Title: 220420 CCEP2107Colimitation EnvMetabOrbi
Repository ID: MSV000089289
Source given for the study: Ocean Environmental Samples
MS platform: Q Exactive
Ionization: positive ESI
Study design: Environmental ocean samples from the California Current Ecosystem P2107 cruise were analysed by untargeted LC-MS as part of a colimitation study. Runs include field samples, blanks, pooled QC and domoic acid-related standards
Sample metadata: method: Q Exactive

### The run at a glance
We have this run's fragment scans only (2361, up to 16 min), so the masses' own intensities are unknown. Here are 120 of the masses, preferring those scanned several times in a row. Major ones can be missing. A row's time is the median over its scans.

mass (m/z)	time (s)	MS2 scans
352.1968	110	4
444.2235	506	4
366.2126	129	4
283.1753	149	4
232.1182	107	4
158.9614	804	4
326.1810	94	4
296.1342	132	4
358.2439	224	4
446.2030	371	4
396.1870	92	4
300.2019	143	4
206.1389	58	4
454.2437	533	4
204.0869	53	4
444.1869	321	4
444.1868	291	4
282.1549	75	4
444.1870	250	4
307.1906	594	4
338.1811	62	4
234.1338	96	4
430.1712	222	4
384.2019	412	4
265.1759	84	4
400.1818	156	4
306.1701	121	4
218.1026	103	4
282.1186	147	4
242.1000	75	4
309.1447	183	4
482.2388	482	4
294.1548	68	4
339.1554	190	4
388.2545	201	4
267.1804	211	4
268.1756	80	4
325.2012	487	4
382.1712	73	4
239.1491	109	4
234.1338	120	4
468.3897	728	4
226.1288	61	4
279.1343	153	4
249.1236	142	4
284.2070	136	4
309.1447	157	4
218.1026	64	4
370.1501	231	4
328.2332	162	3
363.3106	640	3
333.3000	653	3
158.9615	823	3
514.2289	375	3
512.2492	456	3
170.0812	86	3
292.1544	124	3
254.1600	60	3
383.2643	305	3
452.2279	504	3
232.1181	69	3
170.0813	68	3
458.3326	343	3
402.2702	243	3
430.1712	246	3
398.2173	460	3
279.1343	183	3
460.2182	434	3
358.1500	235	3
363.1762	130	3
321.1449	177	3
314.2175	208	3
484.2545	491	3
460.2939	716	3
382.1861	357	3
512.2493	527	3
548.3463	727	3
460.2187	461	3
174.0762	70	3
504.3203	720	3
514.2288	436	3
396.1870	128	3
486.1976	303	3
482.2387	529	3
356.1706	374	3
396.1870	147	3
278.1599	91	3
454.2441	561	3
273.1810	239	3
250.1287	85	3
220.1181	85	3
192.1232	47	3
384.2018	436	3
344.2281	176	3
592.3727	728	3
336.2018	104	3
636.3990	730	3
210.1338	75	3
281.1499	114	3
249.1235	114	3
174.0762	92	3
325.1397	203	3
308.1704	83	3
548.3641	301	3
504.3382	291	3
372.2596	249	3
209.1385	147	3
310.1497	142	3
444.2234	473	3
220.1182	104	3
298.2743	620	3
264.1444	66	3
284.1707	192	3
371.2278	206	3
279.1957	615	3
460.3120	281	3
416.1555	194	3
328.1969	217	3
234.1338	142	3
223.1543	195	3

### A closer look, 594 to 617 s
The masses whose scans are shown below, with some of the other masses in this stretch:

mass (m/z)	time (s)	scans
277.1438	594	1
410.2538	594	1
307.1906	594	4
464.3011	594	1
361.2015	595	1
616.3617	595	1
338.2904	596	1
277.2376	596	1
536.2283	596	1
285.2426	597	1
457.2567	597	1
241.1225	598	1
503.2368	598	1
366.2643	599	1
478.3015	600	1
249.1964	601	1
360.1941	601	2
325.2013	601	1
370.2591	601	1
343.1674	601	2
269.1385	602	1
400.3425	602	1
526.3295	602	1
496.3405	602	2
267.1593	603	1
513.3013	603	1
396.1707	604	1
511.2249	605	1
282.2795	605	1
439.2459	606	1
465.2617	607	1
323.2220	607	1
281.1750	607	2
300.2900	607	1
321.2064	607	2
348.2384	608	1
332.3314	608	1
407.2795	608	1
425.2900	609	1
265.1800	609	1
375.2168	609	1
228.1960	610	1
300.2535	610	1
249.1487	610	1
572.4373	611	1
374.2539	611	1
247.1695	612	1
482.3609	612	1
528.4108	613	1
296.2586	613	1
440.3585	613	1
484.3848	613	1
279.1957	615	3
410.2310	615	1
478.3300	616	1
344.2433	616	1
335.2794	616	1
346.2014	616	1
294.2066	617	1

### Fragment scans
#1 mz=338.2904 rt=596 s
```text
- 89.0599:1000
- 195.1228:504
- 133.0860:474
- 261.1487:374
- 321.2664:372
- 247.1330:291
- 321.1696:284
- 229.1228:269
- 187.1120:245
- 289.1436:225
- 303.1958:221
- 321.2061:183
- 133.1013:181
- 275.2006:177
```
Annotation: C17H40NO5+; most likely C17H36O5 as [M+NH4]+. No structure assigned. Class: Organooxygen compounds.
Peak formulas, by exact mass: 195.1228: C8H19O5+ | 133.1013: C10H13+
Possible structures for C17H36O5 [M+NH4]+ (probability): 0.18 2-[2-[2-(2-nonoxyethoxy)ethoxy]ethoxy]ethanol, CCCCCCCCCOCCOCCOCCOCCO | 0.82 none of these

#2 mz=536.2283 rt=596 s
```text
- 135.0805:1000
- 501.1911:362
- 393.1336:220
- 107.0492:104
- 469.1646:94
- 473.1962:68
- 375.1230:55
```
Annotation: C30H34NO8+; most likely C30H30O8 as [M+NH4]+. No structure assigned.
Peak formulas, by exact mass: 501.1911: C30H29O7+ (H2O + NH3 lost) | 473.1962: C29H29O6+ (CH5NO2 lost) | 469.1646: C29H25O6+ | 393.1336: C23H21O6+ | 375.1230: C23H19O5+ | 135.0805: C9H11O+ | 107.0492: C7H7O+

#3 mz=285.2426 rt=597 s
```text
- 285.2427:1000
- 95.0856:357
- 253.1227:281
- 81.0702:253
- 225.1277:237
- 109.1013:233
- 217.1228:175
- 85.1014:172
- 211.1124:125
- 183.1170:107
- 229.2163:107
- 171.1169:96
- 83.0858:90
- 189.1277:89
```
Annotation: The ion is C17H33O3+.
Peak formulas, by exact mass: 285.2427: C17H33O3+ precursor | 229.2163: C14H29O2+ (C3H4O lost) | 109.1013: C8H13+ | 95.0856: C7H11+ | 85.1014: C6H13+ | 83.0858: C6H11+ | 81.0702: C6H9+

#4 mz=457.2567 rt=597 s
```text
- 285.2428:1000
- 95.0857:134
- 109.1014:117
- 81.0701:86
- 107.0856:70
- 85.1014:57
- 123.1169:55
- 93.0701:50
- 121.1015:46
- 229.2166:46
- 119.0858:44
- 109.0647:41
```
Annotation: Probably LPG 14:0, C20H41O9P, as [M+H]+.
Peak formulas, by exact mass: 285.2428: C17H33O3+ | 229.2166: C14H29O2+ | 123.1169: C9H15+ | 121.1015: C9H13+ | 119.0858: C9H11+ | 109.1014: C8H13+ | 109.0647: C7H9O+ | 107.0856: C8H11+ | 95.0857: C7H11+ | 93.0701: C7H9+ | 85.1014: C6H13+ | 81.0701: C6H9+

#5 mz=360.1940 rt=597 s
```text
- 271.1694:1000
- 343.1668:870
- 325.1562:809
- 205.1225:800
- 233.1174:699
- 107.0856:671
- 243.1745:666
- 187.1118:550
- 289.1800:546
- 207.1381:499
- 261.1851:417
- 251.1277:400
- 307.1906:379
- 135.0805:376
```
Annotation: The ion is C18H31ClNO4+.
Peak formulas, by exact mass: 343.1668: C18H28ClO4+ (NH3 lost) | 325.1562: C18H26ClO3+ (H2O + NH3 lost) | 261.1851: C17H25O2+ | 243.1745: C17H23O+ | 207.1381: C13H19O2+ | 187.1118: C13H15O+ | 135.0805: C9H11O+ | 107.0856: C8H11+

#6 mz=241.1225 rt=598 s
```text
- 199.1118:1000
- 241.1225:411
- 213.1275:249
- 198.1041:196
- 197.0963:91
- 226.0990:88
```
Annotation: The ion is C16H17O2+.
Peak formulas, by exact mass: 241.1225: C16H17O2+ precursor | 213.1275: C15H17O+ (CO lost) | 199.1118: C14H15O+ (C2H2O lost) | 198.1041: C14H14O+• | 197.0963: C14H13O+ (C2H4O lost)

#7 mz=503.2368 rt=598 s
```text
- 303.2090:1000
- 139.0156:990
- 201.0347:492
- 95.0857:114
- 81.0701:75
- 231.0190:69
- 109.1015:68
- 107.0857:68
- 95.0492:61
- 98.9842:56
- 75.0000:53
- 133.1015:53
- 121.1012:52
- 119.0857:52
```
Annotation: Tentative composition C22H41NaO9P+. This ion alone may not settle the call.
Peak formulas, by exact mass: 133.1015: C10H13+ | 121.1012: C9H13+ | 119.0857: C9H11+ | 109.1015: C8H13+ | 107.0857: C8H11+ | 95.0857: C7H11+ | 95.0492: C6H7O+ | 81.0701: C6H9+

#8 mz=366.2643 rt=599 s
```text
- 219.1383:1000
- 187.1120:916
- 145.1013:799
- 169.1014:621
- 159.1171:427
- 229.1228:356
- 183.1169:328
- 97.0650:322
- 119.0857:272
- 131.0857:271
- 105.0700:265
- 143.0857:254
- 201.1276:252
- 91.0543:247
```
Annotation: C21H36NO4+; most likely C21H32O4 as [M+NH4]+. No structure assigned.
Peak formulas, by exact mass: 219.1383: C14H19O2+ | 201.1276: C14H17O+ | 187.1120: C13H15O+ | 183.1169: C14H15+ | 169.1014: C13H13+ | 159.1171: C12H15+ | 145.1013: C11H13+ | 143.0857: C11H11+ | 131.0857: C10H11+ | 119.0857: C9H11+ | 105.0700: C8H9+ | 97.0650: C6H9O+ | 91.0543: C7H7+

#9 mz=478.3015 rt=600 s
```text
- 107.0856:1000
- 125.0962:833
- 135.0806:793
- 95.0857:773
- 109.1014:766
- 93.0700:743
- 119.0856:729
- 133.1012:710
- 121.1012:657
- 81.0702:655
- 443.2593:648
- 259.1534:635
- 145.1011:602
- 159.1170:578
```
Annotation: C23H44NO9+; most likely C23H40O9 as [M+NH4]+. No structure assigned.
Peak formulas, by exact mass: 259.1534: C13H23O5+ | 159.1170: C12H15+ | 145.1011: C11H13+ | 135.0806: C9H11O+ | 133.1012: C10H13+ | 125.0962: C8H13O+ | 121.1012: C9H13+ | 119.0856: C9H11+ | 109.1014: C8H13+ | 107.0856: C8H11+ | 95.0857: C7H11+ | 93.0700: C7H9+ | 81.0702: C6H9+

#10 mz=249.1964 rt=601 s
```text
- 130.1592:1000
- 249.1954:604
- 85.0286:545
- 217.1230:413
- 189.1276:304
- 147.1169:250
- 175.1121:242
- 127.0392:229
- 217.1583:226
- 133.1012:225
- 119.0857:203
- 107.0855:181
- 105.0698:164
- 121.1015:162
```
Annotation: C15H25N2O+; most likely C15H24N2O as [M+H]+. No structure assigned. This scan alone may not settle the call.
Peak formulas, by exact mass: 249.1954: C15H25N2O+ precursor | 189.1276: C13H17O+ (C2H8N2 lost) | 175.1121: C12H15O+ (C3H10N2 lost) | 147.1169: C11H15+ | 133.1012: C10H13+ | 130.1592: C8H20N+ | 121.1015: C9H13+ | 119.0857: C9H11+ | 107.0855: C8H11+ | 105.0698: C8H9+
Possible structures for C15H24N2O [M+H]+ (probability): 0.42 1,1-dibutyl-3-phenylurea, CCCCN(CCCC)C(=O)Nc1ccccc1 | 0.10 CC(C)CN(CC(C)C)C(=O)Nc1ccccc1 | 0.48 none of these

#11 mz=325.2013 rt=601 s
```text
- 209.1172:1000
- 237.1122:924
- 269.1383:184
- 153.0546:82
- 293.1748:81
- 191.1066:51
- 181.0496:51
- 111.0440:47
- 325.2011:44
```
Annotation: Tentative composition C18H29O5+.
Peak formulas, by exact mass: 325.2011: C18H29O5+ precursor | 293.1748: C17H25O4+ (CH4O lost) | 269.1383: C14H21O5+ (C4H8 lost) | 237.1122: C13H17O4+ (C5H12O lost) | 209.1172: C12H17O3+ | 191.1066: C12H15O2+ | 181.0496: C9H9O4+ | 153.0546: C8H9O3+ | 111.0440: C6H7O2+

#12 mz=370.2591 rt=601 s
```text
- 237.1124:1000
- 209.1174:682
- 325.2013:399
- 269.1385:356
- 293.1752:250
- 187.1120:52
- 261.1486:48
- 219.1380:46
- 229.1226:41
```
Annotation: Tentative composition C20H36NO5+.
Peak formulas, by exact mass: 325.2013: C18H29O5+ (C2H7N lost) | 293.1752: C17H25O4+ | 269.1385: C14H21O5+ | 209.1174: C12H17O3+ | 187.1120: C13H15O+

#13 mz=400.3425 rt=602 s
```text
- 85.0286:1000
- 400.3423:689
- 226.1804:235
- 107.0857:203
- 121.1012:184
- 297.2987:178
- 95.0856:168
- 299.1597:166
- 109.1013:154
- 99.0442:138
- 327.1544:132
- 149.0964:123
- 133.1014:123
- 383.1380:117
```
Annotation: Tentative composition C23H46NO4+. Class: Fatty Acyls.
Peak formulas, by exact mass: 400.3423: C23H46NO4+ precursor | 226.1804: C13H24NO2+ | 149.0964: C10H13O+ | 133.1014: C10H13+ | 121.1012: C9H13+ | 109.1013: C8H13+ | 107.0857: C8H11+ | 99.0442: C5H7O2+ | 95.0856: C7H11+ | 85.0286: C4H5O2+

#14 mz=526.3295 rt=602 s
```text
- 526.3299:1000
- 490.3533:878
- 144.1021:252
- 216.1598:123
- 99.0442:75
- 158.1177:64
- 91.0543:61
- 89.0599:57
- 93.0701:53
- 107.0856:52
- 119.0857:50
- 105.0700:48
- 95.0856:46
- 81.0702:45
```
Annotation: Tentative composition C28H49NO6P+. This ion alone may not settle the call.

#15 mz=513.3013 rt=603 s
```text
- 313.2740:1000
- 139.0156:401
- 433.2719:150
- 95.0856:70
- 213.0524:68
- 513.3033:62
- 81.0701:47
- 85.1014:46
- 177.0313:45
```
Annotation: Low-mass fragments fit 95.0856 C7H11+. Candidate ion formulas, none certain: C29H46NaO4S+ 0.15. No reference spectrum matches.

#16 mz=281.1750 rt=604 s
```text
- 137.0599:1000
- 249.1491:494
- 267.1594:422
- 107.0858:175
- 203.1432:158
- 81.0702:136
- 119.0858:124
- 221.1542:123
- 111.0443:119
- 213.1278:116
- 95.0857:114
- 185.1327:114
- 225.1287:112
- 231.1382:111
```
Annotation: C16H25O4+; most likely C16H24O4 as [M+H]+. No structure assigned.
Peak formulas, by exact mass: 267.1594: C15H23O4+ (CH2 lost) | 249.1491: C15H21O3+ (CH4O lost) | 231.1382: C15H19O2+ | 221.1542: C14H21O2+ (C2H4O2 lost) | 213.1278: C15H17O+ | 203.1432: C14H19O+ (C2H6O3 lost) | 185.1327: C14H17+ | 137.0599: C8H9O2+ | 119.0858: C9H11+ | 111.0443: C6H7O2+ | 107.0858: C8H11+ | 95.0857: C7H11+ | 81.0702: C6H9+

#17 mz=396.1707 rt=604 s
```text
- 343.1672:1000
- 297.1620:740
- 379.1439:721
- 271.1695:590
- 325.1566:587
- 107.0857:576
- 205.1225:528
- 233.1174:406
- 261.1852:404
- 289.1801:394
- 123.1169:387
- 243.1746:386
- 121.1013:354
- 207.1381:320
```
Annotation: The ion is C18H32Cl2NO4+.
Peak formulas, by exact mass: 379.1439: C18H29Cl2O4+ (NH3 lost) | 297.1620: C17H26ClO2+ | 261.1852: C17H25O2+ | 243.1746: C17H23O+ | 207.1381: C13H19O2+ | 205.1225: C13H17O2+ | 123.1169: C9H15+ | 121.1013: C9H13+ | 107.0857: C8H11+

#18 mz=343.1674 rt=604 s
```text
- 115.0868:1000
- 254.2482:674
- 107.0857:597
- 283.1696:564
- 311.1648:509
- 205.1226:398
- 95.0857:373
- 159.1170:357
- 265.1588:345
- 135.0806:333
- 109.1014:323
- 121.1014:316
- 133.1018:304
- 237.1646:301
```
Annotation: Tentative composition C18H28ClO4+. This ion alone may not settle the call.
Peak formulas, by exact mass: 237.1646: C18H21+ | 205.1226: C13H17O2+ | 159.1170: C12H15+ | 135.0806: C9H11O+ | 133.1018: C10H13+ | 121.1014: C9H13+ | 109.1014: C8H13+ | 107.0857: C8H11+ | 95.0857: C7H11+

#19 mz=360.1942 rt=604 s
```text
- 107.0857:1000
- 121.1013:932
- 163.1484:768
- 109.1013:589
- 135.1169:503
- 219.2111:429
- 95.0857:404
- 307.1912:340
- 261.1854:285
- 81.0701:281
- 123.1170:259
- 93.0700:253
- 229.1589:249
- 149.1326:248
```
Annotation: Tentative composition C18H31ClNO4+. This scan alone may not settle the call.
Peak formulas, by exact mass: 261.1854: C17H25O2+ | 229.1589: C16H21O+ | 219.2111: C16H27+ | 163.1484: C12H19+ | 149.1326: C11H17+ | 135.1169: C10H15+ | 123.1170: C9H15+ | 121.1013: C9H13+ | 109.1013: C8H13+ | 107.0857: C8H11+ | 95.0857: C7H11+ | 93.0700: C7H9+ | 81.0701: C6H9+

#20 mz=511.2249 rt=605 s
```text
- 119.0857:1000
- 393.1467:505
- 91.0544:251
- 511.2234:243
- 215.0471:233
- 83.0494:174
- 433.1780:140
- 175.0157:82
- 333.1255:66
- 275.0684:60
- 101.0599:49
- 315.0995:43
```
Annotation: Tentative composition C29H36O6P+.
Peak formulas, by exact mass: 511.2234: C29H36O6P+ precursor | 433.1780: C23H30O6P+ (C6H6 lost) | 393.1467: C20H26O6P+ | 333.1255: C18H22O4P+ | 315.0995: C14H20O6P+ | 275.0684: C11H16O6P+ | 215.0471: C9H12O4P+ | 175.0157: C6H8O4P+ | 119.0857: C9H11+ | 101.0599: C5H9O2+ | 91.0544: C7H7+ | 83.0494: C5H7O+
Possible structures for C29H35O6P [M+H]+ (probability): 0.10 CC(C)(c1ccccc1)c1ccc(OP2(=O)OCC(CO)(CO)CO2)c(C(C)(C)c2ccccc2)c1 (in silico) | 0.90 none of these

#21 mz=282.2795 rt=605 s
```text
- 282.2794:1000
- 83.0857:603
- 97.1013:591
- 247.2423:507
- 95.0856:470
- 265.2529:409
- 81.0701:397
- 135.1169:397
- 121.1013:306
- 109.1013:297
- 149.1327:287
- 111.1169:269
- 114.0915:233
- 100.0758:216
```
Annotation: The ion is C18H36NO+. Class: Fatty Acyls.
Peak formulas, by exact mass: 282.2794: C18H36NO+ precursor | 265.2529: C18H33O+ (NH3 lost) | 247.2423: C18H31+ (H2O + NH3 lost) | 149.1327: C11H17+ | 135.1169: C10H15+ | 121.1013: C9H13+ | 114.0915: C6H12NO+ | 111.1169: C8H15+ | 109.1013: C8H13+ | 100.0758: C5H10NO+ | 97.1013: C7H13+ | 95.0856: C7H11+ | 83.0857: C6H11+ | 81.0701: C6H9+

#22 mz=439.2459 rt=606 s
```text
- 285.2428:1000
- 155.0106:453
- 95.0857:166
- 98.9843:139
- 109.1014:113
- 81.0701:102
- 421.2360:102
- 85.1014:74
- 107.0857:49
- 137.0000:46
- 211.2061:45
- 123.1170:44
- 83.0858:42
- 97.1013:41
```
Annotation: The ion is C20H40O8P+. Class: Glycerophospholipids.
Peak formulas, by exact mass: 421.2360: C20H38O7P+ (H2O lost) | 285.2428: C17H33O3+ | 211.2061: C14H27O+ | 155.0106: C3H8O5P+ | 137.0000: C3H6O4P+ | 123.1170: C9H15+ | 109.1014: C8H13+ | 107.0857: C8H11+ | 98.9843: H4O4P+ | 97.1013: C7H13+ | 95.0857: C7H11+ | 85.1014: C6H13+ | 83.0858: C6H11+ | 81.0701: C6H9+

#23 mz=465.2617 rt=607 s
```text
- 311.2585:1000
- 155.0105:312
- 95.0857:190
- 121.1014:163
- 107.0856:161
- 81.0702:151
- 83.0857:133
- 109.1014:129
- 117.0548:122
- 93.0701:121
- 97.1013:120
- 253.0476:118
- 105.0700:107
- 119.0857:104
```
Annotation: Tentative composition C22H42O8P+.
Peak formulas, by exact mass: 311.2585: C19H35O3+ | 253.0476: C8H14O7P+ | 155.0105: C3H8O5P+ | 121.1014: C9H13+ | 119.0857: C9H11+ | 117.0548: C5H9O3+ | 109.1014: C8H13+ | 107.0856: C8H11+ | 105.0700: C8H9+ | 97.1013: C7H13+ | 95.0857: C7H11+ | 93.0701: C7H9+ | 83.0857: C6H11+ | 81.0702: C6H9+

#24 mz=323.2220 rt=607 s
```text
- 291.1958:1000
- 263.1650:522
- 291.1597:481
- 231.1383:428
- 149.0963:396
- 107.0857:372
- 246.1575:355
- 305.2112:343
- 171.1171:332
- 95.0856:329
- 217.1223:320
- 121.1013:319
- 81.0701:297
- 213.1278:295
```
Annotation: The ion is C19H31O4+.
Peak formulas, by exact mass: 305.2112: C19H29O3+ (H2O lost) | 291.1958: C18H27O3+ (CH4O lost) | 263.1650: C16H23O3+ (C3H8O lost) | 171.1171: C13H15+ | 149.0963: C10H13O+ | 121.1013: C9H13+ | 107.0857: C8H11+ | 95.0856: C7H11+ | 81.0701: C6H9+
Possible structures for C19H30O4 [M+H]+ (probability): 0.15 CC12CCC(O)CC1=CC(O)C1C2CCC2(C)C(O)C(O)CC12 | 0.85 none of these

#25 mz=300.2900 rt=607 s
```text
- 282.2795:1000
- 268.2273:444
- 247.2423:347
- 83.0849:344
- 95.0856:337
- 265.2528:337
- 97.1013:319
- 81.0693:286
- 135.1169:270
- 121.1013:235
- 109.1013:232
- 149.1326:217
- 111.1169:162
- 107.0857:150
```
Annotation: The ion is C18H38NO2+.
Peak formulas, by exact mass: 282.2795: C18H36NO+ (H2O lost) | 265.2528: C18H33O+ (H2O + NH3 lost) | 247.2423: C18H31+ (2 H2O + NH3 lost) | 149.1326: C11H17+ | 135.1169: C10H15+ | 121.1013: C9H13+ | 111.1169: C8H15+ | 109.1013: C8H13+ | 107.0857: C8H11+ | 97.1013: C7H13+ | 95.0856: C7H11+ | 83.0849: C6H11+ | 81.0693: C6H9+
Possible structures for C18H37NO2 [M+H]+ (probability): 0.08 12-hydroxyoctadecanamide, CCCCCCC(O)CCCCCCCCCCC(N)=O | 0.05 10-hydroxyoctadecanamide, CCCCCCCCC(O)CCCCCCCCC(N)=O | 0.04 11-hydroxyoctadecanamide, CCCCCCCC(O)CCCCCCCCCC(N)=O | 0.04 9-hydroxyoctadecanamide, CCCCCCCCCC(O)CCCCCCCC(N)=O | 0.79 none of these

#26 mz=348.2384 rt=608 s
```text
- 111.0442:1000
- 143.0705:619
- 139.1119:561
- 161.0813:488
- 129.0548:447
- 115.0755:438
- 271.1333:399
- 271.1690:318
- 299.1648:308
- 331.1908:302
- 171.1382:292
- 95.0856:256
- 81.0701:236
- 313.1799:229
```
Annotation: Tentative composition C17H34NO6+.
Peak formulas, by exact mass: 171.1382: C10H19O2+ | 161.0813: C7H13O4+ | 143.0705: C7H11O3+ | 139.1119: C9H15O+ | 129.0548: C6H9O3+ | 115.0755: C6H11O2+ | 111.0442: C6H7O2+ | 95.0856: C7H11+ | 81.0701: C6H9+

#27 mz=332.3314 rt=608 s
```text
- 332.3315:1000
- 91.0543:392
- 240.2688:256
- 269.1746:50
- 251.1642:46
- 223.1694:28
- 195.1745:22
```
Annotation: [M]+ of C23H42N: Benzyl-dimethyl-tetradecylammonium, CCCCCCCCCCCCCC[N+](C)(C)Cc1ccccc1, or an isomer much like it. This scan alone may not settle the call.
Peak formulas, by exact mass: 332.3315: C23H42N+ precursor | 240.2688: C16H34N+ (C7H8 lost) | 91.0543: C7H7+

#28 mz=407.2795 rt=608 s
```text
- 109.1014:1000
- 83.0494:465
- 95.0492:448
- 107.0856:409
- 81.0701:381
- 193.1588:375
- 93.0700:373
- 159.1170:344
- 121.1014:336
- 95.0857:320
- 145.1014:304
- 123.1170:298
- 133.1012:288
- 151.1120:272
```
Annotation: The ion is C24H39O5+.
Peak formulas, by exact mass: 193.1588: C13H21O+ | 159.1170: C12H15+ | 151.1120: C10H15O+ | 145.1014: C11H13+ | 133.1012: C10H13+ | 123.1170: C9H15+ | 121.1014: C9H13+ | 109.1014: C8H13+ | 107.0856: C8H11+ | 95.0857: C7H11+ | 95.0492: C6H7O+ | 93.0700: C7H9+ | 83.0494: C5H7O+ | 81.0701: C6H9+

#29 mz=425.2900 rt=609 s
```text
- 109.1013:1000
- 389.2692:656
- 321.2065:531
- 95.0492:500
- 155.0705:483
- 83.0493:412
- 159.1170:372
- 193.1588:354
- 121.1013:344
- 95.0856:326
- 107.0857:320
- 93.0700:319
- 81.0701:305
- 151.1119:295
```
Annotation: The ion is C24H41O6+.
Peak formulas, by exact mass: 389.2692: C24H37O4+ (2 H2O lost) | 321.2065: C19H29O4+ | 193.1588: C13H21O+ | 159.1170: C12H15+ | 155.0705: C8H11O3+ | 151.1119: C10H15O+ | 121.1013: C9H13+ | 109.1013: C8H13+ | 107.0857: C8H11+ | 95.0856: C7H11+ | 95.0492: C6H7O+ | 93.0700: C7H9+ | 83.0493: C5H7O+ | 81.0701: C6H9+

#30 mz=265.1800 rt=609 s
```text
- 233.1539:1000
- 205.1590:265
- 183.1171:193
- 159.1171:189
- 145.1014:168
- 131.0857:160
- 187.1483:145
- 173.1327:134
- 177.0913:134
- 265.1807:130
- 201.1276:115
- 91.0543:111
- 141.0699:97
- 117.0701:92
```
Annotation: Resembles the [M+H-2H2O]+ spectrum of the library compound (COC(=O)C1=CC(O)C23OC1CC2(C)CCC(C(C)C)O3, m/z 261.1485); the precursor differs by +H4. 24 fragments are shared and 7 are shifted. That gives C16H25O3+. The link is tentative.
Peak formulas, by exact mass: 265.1807: C16H25O3+ precursor | 233.1539: C15H21O2+ (CH4O lost) | 205.1590: C14H21O+ (C2H4O2 lost) | 201.1276: C14H17O+ | 187.1483: C14H19+ (C2H6O3 lost) | 183.1171: C14H15+ | 177.0913: C11H13O2+ (C5H12O lost) | 173.1327: C13H17+ (C3H8O3 lost) | 159.1171: C12H15+ | 145.1014: C11H13+ | 131.0857: C10H11+ | 117.0701: C9H9+ | 91.0543: C7H7+

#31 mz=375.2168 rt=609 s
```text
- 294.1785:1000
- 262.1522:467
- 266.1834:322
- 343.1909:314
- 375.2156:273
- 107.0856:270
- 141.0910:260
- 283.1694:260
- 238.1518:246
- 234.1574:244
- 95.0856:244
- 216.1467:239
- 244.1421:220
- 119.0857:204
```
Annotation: Tentative composition C22H31O5+.
Peak formulas, by exact mass: 375.2156: C22H31O5+ precursor | 343.1909: C21H27O4+ (CH4O lost) | 283.1694: C19H23O2+ (C3H8O3 lost) | 141.0910: C8H13O2+ | 119.0857: C9H11+ | 107.0856: C8H11+ | 95.0856: C7H11+

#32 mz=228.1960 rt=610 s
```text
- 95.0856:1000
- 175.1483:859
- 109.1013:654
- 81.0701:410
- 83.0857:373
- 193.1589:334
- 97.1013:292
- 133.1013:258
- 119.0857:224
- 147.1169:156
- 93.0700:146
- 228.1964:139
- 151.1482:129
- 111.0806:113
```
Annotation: The ion is C13H26NO2+. Class: Fatty Acyls.
Peak formulas, by exact mass: 228.1964: C13H26NO2+ precursor | 193.1589: C13H21O+ (H2O + NH3 lost) | 175.1483: C13H19+ (2 H2O + NH3 lost) | 151.1482: C11H19+ (C2H7NO2 lost) | 147.1169: C11H15+ | 133.1013: C10H13+ | 119.0857: C9H11+ | 111.0806: C7H11O+ | 109.1013: C8H13+ | 97.1013: C7H13+ | 95.0856: C7H11+ | 93.0700: C7H9+ | 83.0857: C6H11+ | 81.0701: C6H9+

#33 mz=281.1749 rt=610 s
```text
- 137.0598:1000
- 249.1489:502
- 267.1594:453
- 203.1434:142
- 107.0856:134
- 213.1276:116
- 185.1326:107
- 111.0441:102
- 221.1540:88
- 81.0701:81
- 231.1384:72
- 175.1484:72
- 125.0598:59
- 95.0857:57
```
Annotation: C16H25O4+; most likely C16H24O4 as [M+H]+. No structure assigned.
Peak formulas, by exact mass: 267.1594: C15H23O4+ (CH2 lost) | 249.1489: C15H21O3+ (CH4O lost) | 231.1384: C15H19O2+ | 221.1540: C14H21O2+ (C2H4O2 lost) | 213.1276: C15H17O+ | 203.1434: C14H19O+ (C2H6O3 lost) | 185.1326: C14H17+ | 175.1484: C13H19+ | 137.0598: C8H9O2+ | 125.0598: C7H9O2+ | 111.0441: C6H7O2+ | 107.0856: C8H11+ | 95.0857: C7H11+ | 81.0701: C6H9+

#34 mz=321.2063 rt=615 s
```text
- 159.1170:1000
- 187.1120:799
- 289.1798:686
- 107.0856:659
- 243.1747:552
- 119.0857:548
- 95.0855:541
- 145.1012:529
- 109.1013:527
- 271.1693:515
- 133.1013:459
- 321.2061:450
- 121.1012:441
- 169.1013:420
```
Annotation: The ion is C19H29O4+.
Peak formulas, by exact mass: 321.2061: C19H29O4+ precursor | 289.1798: C18H25O3+ (CH4O lost) | 271.1693: C18H23O2+ | 243.1747: C17H23O+ (C2H6O3 lost) | 187.1120: C13H15O+ | 169.1013: C13H13+ | 159.1170: C12H15+ | 145.1012: C11H13+ | 133.1013: C10H13+ | 121.1012: C9H13+ | 119.0857: C9H11+ | 109.1013: C8H13+ | 107.0856: C8H11+ | 95.0855: C7H11+

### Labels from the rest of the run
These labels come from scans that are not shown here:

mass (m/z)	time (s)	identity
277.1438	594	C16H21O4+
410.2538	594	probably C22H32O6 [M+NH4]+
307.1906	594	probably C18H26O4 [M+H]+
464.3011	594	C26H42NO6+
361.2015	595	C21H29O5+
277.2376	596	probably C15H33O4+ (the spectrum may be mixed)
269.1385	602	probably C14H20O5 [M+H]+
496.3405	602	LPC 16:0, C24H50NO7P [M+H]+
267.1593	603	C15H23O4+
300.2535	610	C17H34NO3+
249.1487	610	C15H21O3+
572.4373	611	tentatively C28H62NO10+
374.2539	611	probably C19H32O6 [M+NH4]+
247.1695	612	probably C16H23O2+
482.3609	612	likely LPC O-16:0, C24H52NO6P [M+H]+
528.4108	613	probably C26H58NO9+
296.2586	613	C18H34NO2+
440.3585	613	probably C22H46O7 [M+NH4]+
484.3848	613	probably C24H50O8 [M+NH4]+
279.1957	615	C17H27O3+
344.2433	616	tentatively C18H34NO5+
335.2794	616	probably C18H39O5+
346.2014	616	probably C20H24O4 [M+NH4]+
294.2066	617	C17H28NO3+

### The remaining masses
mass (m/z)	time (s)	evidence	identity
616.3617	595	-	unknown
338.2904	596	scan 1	probably C17H36O5 [M+NH4]+
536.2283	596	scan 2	probably C30H30O8 [M+NH4]+
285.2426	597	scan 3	C17H33O3+
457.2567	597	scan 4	likely LPG 14:0, C20H41O9P [M+H]+
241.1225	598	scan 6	C16H17O2+
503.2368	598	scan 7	tentatively C22H41NaO9P+
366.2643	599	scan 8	probably C21H32O4 [M+NH4]+
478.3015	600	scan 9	probably C23H40O9 [M+NH4]+
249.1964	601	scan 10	probably C15H24N2O [M+H]+
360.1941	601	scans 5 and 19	C18H31ClNO4+
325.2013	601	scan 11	tentatively C18H29O5+
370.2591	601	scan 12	tentatively C20H36NO5+
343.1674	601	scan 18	tentatively C18H28ClO4+
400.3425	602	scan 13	tentatively C23H46NO4+
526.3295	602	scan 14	tentatively C28H49NO6P+
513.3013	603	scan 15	unknown
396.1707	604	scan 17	C18H32Cl2NO4+
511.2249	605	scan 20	tentatively C29H36O6P+
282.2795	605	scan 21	C18H36NO+
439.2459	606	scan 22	C20H40O8P+
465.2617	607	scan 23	tentatively C22H42O8P+
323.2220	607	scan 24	C19H31O4+
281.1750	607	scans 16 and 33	probably C16H24O4 [M+H]+
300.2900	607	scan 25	C18H38NO2+
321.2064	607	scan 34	C19H29O4+
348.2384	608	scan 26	tentatively C17H34NO6+
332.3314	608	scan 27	likely Benzyl-dimethyl-tetradecylammonium or an isomer, C23H42N [M]+, usually a lab contaminant
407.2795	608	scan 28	C24H39O5+
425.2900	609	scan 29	C24H41O6+
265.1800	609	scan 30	C16H25O3+
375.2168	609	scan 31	tentatively C22H31O5+
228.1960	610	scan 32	C13H26NO2+
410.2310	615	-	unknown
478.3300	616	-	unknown